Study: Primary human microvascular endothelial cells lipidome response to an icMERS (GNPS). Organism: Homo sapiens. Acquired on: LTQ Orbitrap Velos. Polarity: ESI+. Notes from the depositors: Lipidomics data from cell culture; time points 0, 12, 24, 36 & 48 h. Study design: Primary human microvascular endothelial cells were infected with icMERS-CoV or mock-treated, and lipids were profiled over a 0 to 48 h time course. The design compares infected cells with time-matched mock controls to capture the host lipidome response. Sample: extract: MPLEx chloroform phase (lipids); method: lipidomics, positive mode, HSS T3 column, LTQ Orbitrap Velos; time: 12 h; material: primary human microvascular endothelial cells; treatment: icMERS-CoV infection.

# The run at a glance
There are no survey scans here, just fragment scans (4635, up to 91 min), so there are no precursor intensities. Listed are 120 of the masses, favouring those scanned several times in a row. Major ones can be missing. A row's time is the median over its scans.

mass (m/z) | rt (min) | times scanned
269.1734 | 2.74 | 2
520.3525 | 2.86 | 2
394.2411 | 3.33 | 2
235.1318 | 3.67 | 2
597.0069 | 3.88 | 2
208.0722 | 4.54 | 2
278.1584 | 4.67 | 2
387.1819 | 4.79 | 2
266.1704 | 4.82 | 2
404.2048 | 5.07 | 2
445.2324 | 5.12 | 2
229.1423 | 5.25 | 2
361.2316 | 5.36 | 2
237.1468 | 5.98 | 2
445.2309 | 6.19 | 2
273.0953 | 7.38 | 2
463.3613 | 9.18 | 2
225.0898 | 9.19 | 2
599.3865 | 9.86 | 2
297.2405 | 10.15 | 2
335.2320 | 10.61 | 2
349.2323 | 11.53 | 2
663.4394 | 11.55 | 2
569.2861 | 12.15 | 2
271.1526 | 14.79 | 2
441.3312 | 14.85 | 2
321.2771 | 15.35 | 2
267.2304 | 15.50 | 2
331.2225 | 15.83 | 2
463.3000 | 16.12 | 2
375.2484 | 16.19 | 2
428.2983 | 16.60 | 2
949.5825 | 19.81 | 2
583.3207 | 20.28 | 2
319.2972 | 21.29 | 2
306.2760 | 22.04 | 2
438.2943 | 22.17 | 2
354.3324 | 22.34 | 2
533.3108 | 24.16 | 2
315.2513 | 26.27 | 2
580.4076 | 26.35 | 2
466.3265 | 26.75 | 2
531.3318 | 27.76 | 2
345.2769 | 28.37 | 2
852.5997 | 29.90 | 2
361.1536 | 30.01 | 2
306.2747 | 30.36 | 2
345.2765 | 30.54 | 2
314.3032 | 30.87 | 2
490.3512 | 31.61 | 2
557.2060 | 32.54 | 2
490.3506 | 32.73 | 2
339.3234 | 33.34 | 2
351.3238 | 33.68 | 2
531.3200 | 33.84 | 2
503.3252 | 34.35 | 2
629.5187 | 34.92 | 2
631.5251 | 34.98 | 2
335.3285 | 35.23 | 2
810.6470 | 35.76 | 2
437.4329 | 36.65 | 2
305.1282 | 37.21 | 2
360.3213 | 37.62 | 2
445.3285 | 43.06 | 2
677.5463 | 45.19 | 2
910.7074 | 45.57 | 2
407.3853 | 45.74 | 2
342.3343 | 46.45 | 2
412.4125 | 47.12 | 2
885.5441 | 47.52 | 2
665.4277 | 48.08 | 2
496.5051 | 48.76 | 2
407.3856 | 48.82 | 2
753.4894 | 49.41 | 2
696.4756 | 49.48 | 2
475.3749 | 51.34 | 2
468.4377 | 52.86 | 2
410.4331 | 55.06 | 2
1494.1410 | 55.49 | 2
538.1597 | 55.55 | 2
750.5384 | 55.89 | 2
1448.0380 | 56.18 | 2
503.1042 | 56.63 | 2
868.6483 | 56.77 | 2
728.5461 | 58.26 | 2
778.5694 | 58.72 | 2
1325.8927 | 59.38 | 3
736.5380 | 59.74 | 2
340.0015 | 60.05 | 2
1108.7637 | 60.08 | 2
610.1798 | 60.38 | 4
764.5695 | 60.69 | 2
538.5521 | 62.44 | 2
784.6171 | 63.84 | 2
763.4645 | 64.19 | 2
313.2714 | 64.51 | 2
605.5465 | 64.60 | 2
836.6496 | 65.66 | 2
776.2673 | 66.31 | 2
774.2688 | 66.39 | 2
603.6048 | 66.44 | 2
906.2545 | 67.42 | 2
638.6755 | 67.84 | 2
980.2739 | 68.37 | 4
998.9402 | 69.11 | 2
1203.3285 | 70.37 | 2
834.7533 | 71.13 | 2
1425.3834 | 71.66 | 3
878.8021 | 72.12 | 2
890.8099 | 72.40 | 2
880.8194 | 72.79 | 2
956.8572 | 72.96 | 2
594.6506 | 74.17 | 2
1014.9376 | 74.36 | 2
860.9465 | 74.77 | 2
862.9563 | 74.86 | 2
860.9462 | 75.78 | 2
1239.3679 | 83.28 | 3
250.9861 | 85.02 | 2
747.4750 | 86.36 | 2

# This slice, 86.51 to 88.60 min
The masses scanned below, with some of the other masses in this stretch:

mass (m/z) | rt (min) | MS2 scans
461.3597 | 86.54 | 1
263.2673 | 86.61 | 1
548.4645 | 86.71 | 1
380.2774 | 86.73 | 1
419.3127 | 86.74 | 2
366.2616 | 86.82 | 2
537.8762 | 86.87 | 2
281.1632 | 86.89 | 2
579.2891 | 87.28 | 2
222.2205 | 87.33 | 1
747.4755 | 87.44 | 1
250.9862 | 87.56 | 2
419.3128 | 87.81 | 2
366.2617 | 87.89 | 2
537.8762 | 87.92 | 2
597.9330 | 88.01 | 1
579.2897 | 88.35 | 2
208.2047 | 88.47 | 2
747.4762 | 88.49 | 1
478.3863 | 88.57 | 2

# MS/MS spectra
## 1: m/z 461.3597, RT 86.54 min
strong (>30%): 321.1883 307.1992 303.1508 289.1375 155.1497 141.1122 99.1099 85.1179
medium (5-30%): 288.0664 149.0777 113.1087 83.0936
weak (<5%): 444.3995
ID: Best ion formula, uncertain: C29H49O4+. Another ion of the same compound would help confirm this. Some main peaks are unassigned, so the spectrum may be mixed.

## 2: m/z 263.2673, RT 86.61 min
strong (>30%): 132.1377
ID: Best ion formula, uncertain: C14H35N2O2+.
Assigned peaks: 132.1377 = C7H18NO+

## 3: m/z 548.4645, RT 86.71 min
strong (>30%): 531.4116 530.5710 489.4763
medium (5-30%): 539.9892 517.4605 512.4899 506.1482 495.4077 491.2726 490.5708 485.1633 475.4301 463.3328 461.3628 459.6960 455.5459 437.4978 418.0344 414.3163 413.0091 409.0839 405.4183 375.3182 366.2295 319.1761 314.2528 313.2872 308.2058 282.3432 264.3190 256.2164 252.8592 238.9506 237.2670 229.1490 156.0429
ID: Best ion formula, uncertain: C34H62NO4+. A better scan would help confirm this. Some main peaks are unassigned, so the spectrum may be mixed.

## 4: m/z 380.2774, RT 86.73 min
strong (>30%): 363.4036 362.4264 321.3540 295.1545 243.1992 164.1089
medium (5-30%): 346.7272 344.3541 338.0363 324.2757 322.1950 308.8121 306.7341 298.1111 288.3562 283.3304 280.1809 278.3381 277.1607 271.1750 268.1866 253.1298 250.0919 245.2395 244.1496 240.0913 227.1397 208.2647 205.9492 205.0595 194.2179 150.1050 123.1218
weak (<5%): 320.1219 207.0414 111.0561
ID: Best ion formula, uncertain: C22H38NO4+. Some main peaks are unassigned, so the spectrum may be mixed.

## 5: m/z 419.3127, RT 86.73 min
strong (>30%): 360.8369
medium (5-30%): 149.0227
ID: Best ion formula, uncertain: C26H43O4+. Some main peaks are unassigned, so the spectrum may be mixed.

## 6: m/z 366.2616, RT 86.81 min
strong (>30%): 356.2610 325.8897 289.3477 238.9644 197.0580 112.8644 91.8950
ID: Best ion formula, uncertain: C21H36NO4+. Some main peaks are unassigned, so the spectrum may be mixed.

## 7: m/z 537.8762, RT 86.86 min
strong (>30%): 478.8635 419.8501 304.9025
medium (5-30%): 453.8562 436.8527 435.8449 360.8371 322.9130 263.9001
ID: Likely inorganic or metal-containing ion.

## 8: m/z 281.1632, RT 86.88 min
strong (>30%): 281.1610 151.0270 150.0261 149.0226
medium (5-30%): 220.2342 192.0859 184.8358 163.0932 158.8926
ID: Best ion formula, uncertain: C18H21N2O+. A better scan would help confirm this. Some main peaks are unassigned, so the spectrum may be mixed.

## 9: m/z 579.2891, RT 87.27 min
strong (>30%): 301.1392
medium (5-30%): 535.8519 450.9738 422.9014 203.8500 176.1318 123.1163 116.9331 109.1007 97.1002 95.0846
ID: Best ion formula, uncertain: C32H44NaO8+.
Assigned peaks: 95.0846 = C7H11+; 97.1002 = C7H13+; 109.1007 = C8H13+; 123.1163 = C9H15+; 301.1392 = C16H22NaO4+

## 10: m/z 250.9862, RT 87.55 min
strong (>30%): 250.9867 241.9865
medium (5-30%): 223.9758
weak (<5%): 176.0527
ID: Likely inorganic or metal-containing ion. A better scan would help confirm this.

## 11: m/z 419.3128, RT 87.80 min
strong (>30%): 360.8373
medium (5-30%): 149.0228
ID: Best ion formula, uncertain: C26H43O4+. A better scan would help confirm this. Some main peaks are unassigned, so the spectrum may be mixed.

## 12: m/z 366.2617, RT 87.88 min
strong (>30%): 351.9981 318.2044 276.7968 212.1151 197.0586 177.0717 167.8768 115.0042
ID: Best ion formula, uncertain: C21H36NO4+. A better scan would help confirm this.

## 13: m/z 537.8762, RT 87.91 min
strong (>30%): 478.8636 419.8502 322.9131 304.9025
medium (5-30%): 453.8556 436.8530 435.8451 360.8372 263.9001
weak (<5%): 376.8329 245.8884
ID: Likely inorganic or metal-containing ion.

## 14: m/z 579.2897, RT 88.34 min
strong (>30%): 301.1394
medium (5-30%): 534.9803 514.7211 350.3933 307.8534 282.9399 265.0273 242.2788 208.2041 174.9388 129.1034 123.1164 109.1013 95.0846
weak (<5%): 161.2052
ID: Best ion formula, uncertain: C32H44NaO8+. A better scan would help confirm this.
Assigned peaks: 95.0846 = C7H11+; 109.1013 = C8H13+; 123.1164 = C9H15+; 301.1394 = C16H22NaO4+

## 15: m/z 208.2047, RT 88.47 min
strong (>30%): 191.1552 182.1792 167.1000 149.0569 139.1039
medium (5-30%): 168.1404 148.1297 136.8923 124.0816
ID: Best ion formula, uncertain: C14H26N+. Some main peaks are unassigned, so the spectrum may be mixed.

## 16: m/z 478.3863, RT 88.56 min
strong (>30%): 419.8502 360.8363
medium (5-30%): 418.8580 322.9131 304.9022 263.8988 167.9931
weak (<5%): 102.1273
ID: Best ion formula, uncertain: C29H52NO4+. A better scan would help confirm this. Some main peaks are unassigned, so the spectrum may be mixed.

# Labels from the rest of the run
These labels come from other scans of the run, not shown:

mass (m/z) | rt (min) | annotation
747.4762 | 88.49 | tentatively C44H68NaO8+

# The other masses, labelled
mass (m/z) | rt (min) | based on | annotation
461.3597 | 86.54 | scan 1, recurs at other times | tentatively C29H49O4+ (the spectrum may be mixed) (perhaps background, or a peak's tail)
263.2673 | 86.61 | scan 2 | tentatively C14H35N2O2+
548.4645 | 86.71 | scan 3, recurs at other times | tentatively C34H62NO4+ (the spectrum may be mixed) (perhaps background, or a peak's tail)
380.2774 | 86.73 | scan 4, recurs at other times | tentatively C22H38NO4+ (the spectrum may be mixed) (perhaps background, or a peak's tail)
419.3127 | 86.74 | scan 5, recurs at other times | tentatively C26H43O4+ (the spectrum may be mixed) (perhaps background, or a peak's tail)
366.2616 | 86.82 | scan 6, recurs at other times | tentatively C21H36NO4+ (the spectrum may be mixed) (perhaps background, or a peak's tail)
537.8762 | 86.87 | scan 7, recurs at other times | probably an inorganic or metal-containing ion (perhaps background, or a peak's tail)
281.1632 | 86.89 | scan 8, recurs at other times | tentatively C18H21N2O+ (the spectrum may be mixed) (perhaps background, or a peak's tail)
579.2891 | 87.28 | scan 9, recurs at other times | tentatively C32H44NaO8+ (perhaps background, or a peak's tail)
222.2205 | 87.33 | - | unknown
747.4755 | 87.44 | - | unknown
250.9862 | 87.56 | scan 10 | probably an inorganic or metal-containing ion
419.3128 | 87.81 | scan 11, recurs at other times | tentatively C26H43O4+ (the spectrum may be mixed) (perhaps background, or a peak's tail)
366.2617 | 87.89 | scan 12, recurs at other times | tentatively C21H36NO4+ (perhaps background, or a peak's tail)
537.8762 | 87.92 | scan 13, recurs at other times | probably an inorganic or metal-containing ion (perhaps background, or a peak's tail)
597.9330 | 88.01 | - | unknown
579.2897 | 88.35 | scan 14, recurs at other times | tentatively C32H44NaO8+ (perhaps background, or a peak's tail)
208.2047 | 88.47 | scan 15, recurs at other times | tentatively C14H26N+ (the spectrum may be mixed) (perhaps background, or a peak's tail)
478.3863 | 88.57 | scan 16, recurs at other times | tentatively C29H52NO4+ (the spectrum may be mixed) (perhaps background, or a peak's tail)